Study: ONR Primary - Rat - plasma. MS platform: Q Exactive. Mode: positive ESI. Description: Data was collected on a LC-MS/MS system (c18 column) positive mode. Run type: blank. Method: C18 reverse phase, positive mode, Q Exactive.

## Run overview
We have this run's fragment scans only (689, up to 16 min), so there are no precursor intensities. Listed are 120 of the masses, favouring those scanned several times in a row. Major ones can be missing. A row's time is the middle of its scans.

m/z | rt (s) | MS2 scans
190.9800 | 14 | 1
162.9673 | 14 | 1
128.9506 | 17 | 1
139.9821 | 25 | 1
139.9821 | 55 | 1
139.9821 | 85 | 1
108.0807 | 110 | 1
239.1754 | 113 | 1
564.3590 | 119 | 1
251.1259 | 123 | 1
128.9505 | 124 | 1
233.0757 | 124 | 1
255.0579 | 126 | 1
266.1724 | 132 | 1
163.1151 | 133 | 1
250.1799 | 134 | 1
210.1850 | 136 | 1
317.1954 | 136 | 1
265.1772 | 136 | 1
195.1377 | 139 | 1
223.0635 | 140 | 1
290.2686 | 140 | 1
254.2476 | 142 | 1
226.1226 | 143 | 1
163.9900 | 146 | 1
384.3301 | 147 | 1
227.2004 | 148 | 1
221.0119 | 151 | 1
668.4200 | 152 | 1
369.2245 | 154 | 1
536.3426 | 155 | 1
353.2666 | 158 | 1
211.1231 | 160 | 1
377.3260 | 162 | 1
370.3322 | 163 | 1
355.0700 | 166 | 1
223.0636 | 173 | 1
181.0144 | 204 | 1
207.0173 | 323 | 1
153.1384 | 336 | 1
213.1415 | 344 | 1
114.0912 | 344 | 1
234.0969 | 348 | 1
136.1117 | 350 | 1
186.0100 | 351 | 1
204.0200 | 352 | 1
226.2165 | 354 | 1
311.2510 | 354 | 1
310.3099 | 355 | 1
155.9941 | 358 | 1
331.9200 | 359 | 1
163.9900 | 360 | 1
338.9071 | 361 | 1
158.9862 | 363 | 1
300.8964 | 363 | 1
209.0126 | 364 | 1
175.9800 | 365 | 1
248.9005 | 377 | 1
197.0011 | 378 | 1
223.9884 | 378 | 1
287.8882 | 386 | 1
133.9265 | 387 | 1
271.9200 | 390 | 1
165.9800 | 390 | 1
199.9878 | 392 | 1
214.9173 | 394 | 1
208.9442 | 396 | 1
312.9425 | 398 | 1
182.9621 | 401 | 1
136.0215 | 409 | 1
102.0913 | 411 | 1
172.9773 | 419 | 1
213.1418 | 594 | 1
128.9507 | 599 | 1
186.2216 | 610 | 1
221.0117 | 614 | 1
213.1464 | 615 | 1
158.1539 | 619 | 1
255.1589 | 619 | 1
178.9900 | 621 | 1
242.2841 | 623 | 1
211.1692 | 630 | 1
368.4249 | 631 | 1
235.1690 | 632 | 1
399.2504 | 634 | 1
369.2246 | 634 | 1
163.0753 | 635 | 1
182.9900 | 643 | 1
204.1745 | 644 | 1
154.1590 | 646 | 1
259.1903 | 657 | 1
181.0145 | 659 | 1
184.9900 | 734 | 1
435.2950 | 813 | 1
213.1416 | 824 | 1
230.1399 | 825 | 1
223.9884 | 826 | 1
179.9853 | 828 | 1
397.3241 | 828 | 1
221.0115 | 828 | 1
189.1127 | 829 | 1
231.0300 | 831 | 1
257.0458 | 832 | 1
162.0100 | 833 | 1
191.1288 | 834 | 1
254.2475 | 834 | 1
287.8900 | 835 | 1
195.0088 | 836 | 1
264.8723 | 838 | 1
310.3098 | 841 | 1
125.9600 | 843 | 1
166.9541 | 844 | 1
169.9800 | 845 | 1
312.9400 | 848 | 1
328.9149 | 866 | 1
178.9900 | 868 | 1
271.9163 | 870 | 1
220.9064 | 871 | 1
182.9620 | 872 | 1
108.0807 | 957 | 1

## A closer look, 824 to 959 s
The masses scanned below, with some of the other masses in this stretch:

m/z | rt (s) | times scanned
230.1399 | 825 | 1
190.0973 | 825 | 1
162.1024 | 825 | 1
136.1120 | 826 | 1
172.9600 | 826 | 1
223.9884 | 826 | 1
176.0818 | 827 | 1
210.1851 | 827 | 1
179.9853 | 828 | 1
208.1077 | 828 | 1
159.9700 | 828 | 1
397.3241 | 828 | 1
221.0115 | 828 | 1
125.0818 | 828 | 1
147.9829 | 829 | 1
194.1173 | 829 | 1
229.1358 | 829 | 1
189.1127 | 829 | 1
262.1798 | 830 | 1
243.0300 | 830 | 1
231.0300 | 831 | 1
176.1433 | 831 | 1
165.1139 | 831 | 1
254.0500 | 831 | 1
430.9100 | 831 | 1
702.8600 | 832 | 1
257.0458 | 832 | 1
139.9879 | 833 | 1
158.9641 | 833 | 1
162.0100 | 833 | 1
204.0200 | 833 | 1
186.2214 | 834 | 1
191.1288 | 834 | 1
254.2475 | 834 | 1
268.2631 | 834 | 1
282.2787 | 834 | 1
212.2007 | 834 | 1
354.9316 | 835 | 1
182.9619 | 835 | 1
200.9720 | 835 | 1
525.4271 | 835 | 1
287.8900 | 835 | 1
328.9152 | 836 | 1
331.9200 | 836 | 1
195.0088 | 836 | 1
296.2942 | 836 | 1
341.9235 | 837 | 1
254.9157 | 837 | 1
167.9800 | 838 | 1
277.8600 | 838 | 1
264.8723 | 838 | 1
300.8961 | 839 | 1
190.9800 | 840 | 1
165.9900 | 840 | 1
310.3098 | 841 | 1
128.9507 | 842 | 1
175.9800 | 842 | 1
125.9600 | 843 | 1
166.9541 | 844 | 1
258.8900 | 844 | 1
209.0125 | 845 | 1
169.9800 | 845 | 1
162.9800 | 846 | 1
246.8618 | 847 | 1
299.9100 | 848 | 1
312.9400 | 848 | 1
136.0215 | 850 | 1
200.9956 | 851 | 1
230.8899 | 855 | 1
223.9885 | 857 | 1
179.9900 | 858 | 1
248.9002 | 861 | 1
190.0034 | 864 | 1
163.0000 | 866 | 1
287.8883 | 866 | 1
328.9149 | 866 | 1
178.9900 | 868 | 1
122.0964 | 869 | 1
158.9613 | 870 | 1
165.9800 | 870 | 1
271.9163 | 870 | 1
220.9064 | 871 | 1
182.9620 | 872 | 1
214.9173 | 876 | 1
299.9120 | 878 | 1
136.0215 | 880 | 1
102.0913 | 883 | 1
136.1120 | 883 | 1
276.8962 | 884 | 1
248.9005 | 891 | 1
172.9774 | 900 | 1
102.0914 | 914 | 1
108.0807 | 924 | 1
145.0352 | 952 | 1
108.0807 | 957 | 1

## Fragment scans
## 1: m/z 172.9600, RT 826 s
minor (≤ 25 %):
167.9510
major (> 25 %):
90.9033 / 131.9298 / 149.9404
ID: Reads as inorganic or metal-containing ion. (p = 0.80)

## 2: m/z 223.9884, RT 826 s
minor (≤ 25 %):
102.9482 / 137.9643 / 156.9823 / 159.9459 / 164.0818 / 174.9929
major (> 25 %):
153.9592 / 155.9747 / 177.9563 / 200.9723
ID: Reads as inorganic or metal-containing ion. (p = 0.80)

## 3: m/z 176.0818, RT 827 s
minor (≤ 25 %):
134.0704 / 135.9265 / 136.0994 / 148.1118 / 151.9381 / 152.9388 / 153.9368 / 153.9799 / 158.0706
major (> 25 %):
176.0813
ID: Tentative composition C9H10N3O+.

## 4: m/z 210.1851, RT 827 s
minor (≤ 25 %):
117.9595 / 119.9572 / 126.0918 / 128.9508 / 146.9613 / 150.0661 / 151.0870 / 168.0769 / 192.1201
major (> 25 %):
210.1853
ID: No confident formula. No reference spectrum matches.

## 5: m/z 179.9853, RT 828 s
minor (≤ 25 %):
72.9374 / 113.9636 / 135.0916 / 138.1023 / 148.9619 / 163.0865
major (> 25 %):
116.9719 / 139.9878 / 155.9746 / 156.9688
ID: Reads as iron adduct ion (FeC5H6N3O+). (p = 0.97)

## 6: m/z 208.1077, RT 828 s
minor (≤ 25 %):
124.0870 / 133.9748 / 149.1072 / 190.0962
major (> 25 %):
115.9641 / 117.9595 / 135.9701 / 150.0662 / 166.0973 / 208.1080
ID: Composition C10H14N3O2+; not identified further. This ion alone may not settle the call.

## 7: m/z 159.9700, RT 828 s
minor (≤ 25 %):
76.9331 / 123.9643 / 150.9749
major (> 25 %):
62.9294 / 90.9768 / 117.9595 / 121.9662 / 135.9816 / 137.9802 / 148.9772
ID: Reads as inorganic or metal-containing ion. (p = 0.80)

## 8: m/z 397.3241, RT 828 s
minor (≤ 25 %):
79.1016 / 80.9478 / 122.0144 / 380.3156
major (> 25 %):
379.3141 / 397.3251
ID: Precursor loses H2O to 379.3141. Ranked ion formulas (unconfirmed): C23H45N2OS+ 0.13. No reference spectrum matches.

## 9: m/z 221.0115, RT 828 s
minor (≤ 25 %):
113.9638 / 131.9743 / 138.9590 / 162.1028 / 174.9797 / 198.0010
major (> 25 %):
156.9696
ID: Reads as inorganic or metal-containing ion. (p = 0.80)

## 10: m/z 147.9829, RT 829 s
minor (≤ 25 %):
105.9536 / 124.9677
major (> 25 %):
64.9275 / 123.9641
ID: Reads as inorganic or metal-containing ion. (p = 0.80)

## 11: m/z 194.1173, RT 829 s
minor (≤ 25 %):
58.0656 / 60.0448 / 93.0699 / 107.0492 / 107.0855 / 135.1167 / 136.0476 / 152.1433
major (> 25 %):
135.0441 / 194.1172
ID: Composition C11H16NO2+; not identified further. (p = 1.00).
Fragment ions: 58.0656: C3H8N+ | 60.0448: C2H6NO+ | 93.0699: C7H9+ | 107.0492: C7H7O+ (C4H9NO lost) | 107.0855: C8H11+ (C3H5NO2 lost) | 135.0441: C8H7O2+ (C3H9N lost) | 135.1167: C10H15+ (CHNO2 lost) | 194.1172: C11H16NO2+ precursor

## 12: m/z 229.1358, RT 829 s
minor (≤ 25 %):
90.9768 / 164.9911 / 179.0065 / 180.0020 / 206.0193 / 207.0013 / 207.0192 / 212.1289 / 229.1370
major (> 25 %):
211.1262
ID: Precursor loses H2O to 211.1262. Ranked ion formulas (unconfirmed): C11H21N2OS+ 0.15. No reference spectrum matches.

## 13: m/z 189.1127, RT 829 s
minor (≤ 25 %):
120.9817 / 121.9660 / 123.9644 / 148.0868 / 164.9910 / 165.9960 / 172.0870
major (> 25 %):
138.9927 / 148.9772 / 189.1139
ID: Composition C10H13N4+; not identified further. This scan alone may not settle the call. Much of the strong signal is not assigned to this ion.

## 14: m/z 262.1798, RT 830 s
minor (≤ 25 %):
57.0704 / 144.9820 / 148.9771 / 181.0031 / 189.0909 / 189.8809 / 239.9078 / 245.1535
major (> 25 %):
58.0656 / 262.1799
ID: Composition C16H24NO2+; not identified further. This scan alone may not settle the call. (p = 0.98).
Fragment ions: 57.0704: C4H9+ | 58.0656: C3H8N+ | 189.0909: C12H13O2+ (C4H11N lost) | 245.1535: C16H21O2+ (NH3 lost) | 262.1799: C16H24NO2+ precursor

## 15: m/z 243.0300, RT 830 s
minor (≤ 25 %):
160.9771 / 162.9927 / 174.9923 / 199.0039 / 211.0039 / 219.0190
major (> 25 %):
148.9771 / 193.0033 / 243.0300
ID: Reads as metal adduct ion. (p = 0.58)

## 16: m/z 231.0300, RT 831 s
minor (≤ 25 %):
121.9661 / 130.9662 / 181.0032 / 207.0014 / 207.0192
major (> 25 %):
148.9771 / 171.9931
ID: Reads as iron adduct ion (FeC6H13N3O3+). (p = 0.72)

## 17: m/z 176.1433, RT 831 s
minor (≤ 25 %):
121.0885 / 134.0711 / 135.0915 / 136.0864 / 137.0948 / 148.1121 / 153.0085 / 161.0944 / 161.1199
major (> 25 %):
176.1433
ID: Tentative composition C12H18N+.

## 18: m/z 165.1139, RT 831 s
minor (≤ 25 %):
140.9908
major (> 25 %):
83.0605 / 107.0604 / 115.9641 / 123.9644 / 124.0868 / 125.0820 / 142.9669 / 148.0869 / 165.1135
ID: Composition C8H13N4+; not identified further. This scan alone may not settle the call. (p = 0.92).
Fragment ions: 83.0605: C4H7N2+ (C4H6N2 lost) | 107.0604: C6H7N2+ (C2H6N2 lost) | 124.0868: C6H10N3+ (C2H3N lost) | 125.0820: C5H9N4+ (C3H4 lost) | 148.0869: C8H10N3+ (NH3 lost) | 165.1135: C8H13N4+ precursor

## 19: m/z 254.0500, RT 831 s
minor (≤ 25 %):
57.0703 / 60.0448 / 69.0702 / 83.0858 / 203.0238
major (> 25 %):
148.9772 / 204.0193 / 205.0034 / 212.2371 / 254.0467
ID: Reads as iron adduct ion (FeC7H20NO3S+). (p = 0.66)

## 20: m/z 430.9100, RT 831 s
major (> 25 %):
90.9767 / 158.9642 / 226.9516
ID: Reads as salt cluster ion. (p = 0.80)

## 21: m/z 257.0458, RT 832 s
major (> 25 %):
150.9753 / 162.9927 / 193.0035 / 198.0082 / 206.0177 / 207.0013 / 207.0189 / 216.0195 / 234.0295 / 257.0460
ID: No confident formula. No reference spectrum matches.

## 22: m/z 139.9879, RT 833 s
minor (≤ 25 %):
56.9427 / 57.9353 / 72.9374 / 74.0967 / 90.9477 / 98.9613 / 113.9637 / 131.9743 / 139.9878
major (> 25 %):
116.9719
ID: Reads as inorganic or metal-containing ion. (p = 0.80)

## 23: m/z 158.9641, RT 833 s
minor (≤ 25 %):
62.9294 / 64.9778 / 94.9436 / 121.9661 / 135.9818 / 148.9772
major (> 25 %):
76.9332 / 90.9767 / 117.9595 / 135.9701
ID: Reads as salt cluster ion. (p = 0.80)

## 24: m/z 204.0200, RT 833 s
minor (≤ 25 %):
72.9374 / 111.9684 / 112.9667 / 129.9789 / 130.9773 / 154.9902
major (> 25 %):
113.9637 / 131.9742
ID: Reads as inorganic or metal-containing ion. (p = 0.80)

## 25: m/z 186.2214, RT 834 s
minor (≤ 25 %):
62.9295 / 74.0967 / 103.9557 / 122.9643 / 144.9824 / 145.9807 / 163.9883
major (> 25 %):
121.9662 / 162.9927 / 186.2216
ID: Tentative composition C12H28N+. Much of the strong signal is not assigned to this ion.

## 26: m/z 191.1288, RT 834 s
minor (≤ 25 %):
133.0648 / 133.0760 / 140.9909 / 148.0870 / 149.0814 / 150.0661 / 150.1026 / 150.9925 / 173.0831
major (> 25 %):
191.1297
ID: Tentative composition C10H15N4+. (p = 0.65).
Fragment ions: 133.0760: C8H9N2+ (C2H6N2 lost) | 148.0870: C8H10N3+ (C2H5N lost) | 149.0814: C7H9N4+ (C3H6 lost) | 150.1026: C8H12N3+ (C2H3N lost) | 191.1297: C10H15N4+ precursor

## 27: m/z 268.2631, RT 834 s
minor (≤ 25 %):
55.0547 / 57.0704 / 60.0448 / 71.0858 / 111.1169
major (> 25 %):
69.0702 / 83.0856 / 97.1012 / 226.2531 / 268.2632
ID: Tentative composition C17H34NO+. (p = 0.88).
Fragment ions: 55.0547: C4H7+ | 57.0704: C4H9+ | 60.0448: C2H6NO+ | 69.0702: C5H9+ | 71.0858: C5H11+ | 83.0856: C6H11+ | 97.1012: C7H13+ | 111.1169: C8H15+ | 226.2531: C15H32N+ (C2H2O lost) | 268.2632: C17H34NO+ precursor

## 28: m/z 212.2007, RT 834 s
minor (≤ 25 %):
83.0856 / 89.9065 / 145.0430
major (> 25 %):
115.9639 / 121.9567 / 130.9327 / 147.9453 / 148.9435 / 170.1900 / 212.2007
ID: Tentative composition C13H26NO+. Much of the strong signal is not assigned to this ion.

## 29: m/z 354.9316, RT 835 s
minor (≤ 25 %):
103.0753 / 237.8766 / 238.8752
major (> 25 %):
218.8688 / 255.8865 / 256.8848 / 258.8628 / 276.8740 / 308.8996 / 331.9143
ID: Reads as inorganic or metal-containing ion. (p = 0.80)

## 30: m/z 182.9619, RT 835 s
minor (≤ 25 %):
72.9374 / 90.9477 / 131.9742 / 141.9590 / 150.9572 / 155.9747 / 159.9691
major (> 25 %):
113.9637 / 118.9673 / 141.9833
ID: Reads as inorganic or metal-containing ion. (p = 0.80)

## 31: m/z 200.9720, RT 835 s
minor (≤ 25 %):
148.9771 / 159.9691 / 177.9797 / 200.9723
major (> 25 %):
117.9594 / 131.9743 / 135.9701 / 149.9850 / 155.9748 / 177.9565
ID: Reads as inorganic or metal-containing ion. (p = 0.80)

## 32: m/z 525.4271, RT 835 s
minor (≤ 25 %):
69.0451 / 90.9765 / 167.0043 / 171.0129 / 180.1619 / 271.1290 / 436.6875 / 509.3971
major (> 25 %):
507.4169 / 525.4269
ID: Precursor loses H2O to 507.4169. Ranked ion formulas (unconfirmed): C30H57N2O5+ 0.41. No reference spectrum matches.

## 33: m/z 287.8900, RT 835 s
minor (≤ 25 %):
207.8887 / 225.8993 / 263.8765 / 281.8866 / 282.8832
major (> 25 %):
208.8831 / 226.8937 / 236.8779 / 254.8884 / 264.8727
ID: Reads as inorganic or metal-containing ion. (p = 0.80)

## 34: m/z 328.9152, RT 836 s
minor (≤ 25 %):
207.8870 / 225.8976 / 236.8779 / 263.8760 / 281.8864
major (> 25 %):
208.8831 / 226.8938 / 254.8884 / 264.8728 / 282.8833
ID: Reads as inorganic or metal-containing ion. (p = 0.80)

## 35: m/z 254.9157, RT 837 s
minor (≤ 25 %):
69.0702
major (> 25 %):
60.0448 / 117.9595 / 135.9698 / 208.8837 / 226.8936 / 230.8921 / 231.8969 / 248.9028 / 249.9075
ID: Reads as inorganic or metal-containing ion. (p = 0.80)

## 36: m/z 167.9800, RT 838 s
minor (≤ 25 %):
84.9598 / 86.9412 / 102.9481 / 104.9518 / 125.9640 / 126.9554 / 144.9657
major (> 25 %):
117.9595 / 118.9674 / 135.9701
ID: Reads as inorganic or metal-containing ion. (p = 0.80)

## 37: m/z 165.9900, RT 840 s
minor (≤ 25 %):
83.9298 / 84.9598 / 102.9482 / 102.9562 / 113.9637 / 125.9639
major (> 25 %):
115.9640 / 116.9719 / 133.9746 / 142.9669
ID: Reads as inorganic or metal-containing ion. (p = 0.80)

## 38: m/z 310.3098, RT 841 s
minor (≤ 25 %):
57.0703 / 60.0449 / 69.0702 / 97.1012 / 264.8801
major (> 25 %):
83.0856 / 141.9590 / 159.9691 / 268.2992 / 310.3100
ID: Ion C20H40NO+, likely [M+H]+ of C20H39NO; structure open. (p = 0.75).
Candidates for C20H39NO [M+H]+, with the chance of each: N-[(Z)-octadec-9-enyl]acetamide, CCCCCCCCC=CCCCCCCCCNC(C)=O, p=22% | other, p=78%
Fragment ions: 57.0703: C4H9+ | 60.0449: C2H6NO+ | 69.0702: C5H9+ | 83.0856: C6H11+ | 97.1012: C7H13+ | 268.2992: C18H38N+ (C2H2O lost) | 310.3100: C20H40NO+ precursor

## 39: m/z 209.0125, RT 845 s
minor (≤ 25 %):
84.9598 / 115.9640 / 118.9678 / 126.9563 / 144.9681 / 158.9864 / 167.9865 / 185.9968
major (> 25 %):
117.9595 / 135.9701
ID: Reads as inorganic or metal-containing ion. (p = 0.80)

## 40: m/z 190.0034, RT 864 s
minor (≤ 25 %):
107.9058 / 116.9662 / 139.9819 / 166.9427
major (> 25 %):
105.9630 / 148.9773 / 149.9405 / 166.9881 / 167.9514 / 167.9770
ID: Reads as inorganic or metal-containing ion. (p = 0.80)

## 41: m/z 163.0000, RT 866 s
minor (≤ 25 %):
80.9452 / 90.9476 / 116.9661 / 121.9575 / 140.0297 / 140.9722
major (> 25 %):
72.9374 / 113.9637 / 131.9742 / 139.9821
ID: Reads as inorganic or metal-containing ion. (p = 0.80)

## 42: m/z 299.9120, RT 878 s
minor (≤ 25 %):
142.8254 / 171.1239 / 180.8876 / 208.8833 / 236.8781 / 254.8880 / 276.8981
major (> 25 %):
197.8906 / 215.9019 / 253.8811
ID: Reads as inorganic or metal-containing ion. (p = 0.80)

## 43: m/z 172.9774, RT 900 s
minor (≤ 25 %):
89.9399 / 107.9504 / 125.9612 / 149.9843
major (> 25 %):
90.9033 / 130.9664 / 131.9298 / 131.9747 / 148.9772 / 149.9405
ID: Reads as inorganic or metal-containing ion. (p = 0.80)

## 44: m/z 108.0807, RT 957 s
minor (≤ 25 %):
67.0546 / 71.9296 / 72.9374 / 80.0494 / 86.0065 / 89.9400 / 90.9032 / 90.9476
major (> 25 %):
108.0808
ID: Tentative composition C7H10N+.

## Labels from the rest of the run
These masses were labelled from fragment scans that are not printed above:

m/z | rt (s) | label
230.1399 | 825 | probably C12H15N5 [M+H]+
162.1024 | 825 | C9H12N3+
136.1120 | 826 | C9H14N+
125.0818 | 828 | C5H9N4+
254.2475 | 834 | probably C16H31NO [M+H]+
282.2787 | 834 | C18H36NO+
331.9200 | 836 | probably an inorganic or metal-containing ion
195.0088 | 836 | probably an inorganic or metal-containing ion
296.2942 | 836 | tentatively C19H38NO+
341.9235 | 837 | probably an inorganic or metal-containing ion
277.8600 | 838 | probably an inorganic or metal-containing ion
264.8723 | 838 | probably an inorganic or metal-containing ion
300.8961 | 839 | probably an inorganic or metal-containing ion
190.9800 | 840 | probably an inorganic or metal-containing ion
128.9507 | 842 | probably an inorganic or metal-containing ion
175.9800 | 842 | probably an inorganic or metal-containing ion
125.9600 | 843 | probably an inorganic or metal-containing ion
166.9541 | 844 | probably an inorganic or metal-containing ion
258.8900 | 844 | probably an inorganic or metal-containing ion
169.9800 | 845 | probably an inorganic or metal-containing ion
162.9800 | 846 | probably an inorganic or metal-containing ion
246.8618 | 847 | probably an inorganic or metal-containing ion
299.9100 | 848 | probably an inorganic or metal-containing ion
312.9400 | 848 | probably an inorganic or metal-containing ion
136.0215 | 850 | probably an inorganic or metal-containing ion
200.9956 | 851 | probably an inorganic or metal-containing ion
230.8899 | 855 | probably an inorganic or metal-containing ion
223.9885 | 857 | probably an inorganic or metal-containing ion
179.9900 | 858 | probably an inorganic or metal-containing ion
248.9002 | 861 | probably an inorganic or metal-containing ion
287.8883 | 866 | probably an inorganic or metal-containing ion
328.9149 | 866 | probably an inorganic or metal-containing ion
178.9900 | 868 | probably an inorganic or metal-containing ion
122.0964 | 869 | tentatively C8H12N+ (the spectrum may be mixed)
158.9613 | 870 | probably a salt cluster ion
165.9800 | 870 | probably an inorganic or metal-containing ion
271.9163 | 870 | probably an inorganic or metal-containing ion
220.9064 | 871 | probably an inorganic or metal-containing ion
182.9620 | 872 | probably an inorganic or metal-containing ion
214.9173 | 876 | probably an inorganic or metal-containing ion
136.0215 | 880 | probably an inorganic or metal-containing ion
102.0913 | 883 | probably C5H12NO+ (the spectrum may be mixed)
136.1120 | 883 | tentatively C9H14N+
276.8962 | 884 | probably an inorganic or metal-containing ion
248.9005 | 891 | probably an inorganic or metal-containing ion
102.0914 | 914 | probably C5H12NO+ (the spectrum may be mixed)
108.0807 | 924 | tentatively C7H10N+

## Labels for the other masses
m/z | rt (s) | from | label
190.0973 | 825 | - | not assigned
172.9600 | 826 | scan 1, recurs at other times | probably an inorganic or metal-containing ion (perhaps background, or a peak's tail)
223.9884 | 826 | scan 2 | probably an inorganic or metal-containing ion
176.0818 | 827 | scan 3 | tentatively C9H10N3O+
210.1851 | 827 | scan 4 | not assigned
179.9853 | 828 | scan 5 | probably an iron adduct ion
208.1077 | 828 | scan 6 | probably C10H14N3O2+
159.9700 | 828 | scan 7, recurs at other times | probably an inorganic or metal-containing ion (perhaps background, or a peak's tail)
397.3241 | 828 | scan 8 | not assigned
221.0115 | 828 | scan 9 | probably an inorganic or metal-containing ion
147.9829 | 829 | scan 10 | probably an inorganic or metal-containing ion
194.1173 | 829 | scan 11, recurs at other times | C11H16NO2+ (perhaps background, or a peak's tail)
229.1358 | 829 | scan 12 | not assigned
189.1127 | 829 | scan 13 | probably C10H13N4+ (the spectrum may be mixed)
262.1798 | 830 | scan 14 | probably C16H24NO2+
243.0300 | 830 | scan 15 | probably a metal adduct ion
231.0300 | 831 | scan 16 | probably an iron adduct ion
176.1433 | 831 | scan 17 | tentatively C12H18N+
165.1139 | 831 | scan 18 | probably C8H13N4+
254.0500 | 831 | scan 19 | probably an iron adduct ion
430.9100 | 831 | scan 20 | probably a salt cluster ion
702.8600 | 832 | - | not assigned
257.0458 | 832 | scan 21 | not assigned
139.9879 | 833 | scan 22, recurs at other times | probably an inorganic or metal-containing ion (perhaps background, or a peak's tail)
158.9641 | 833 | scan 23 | probably a salt cluster ion
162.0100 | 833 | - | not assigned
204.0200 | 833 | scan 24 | probably an inorganic or metal-containing ion
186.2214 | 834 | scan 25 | tentatively C12H28N+ (the spectrum may be mixed)
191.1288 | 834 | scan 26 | tentatively C10H15N4+
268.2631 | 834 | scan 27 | tentatively C17H34NO+
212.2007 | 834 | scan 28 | tentatively C13H26NO+ (the spectrum may be mixed)
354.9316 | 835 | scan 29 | probably an inorganic or metal-containing ion
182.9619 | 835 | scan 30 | probably an inorganic or metal-containing ion
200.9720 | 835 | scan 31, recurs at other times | probably an inorganic or metal-containing ion (perhaps background, or a peak's tail)
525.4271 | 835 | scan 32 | not assigned
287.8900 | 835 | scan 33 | probably an inorganic or metal-containing ion
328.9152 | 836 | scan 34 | probably an inorganic or metal-containing ion
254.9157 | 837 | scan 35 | probably an inorganic or metal-containing ion
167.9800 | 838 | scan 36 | probably an inorganic or metal-containing ion
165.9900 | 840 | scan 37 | probably an inorganic or metal-containing ion
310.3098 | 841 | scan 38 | probably C20H39NO [M+H]+
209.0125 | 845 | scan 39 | probably an inorganic or metal-containing ion
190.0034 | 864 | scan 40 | probably an inorganic or metal-containing ion
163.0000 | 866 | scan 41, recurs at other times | probably an inorganic or metal-containing ion (perhaps background, or a peak's tail)
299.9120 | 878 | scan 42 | probably an inorganic or metal-containing ion
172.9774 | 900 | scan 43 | probably an inorganic or metal-containing ion
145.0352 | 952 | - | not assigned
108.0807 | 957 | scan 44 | tentatively C7H10N+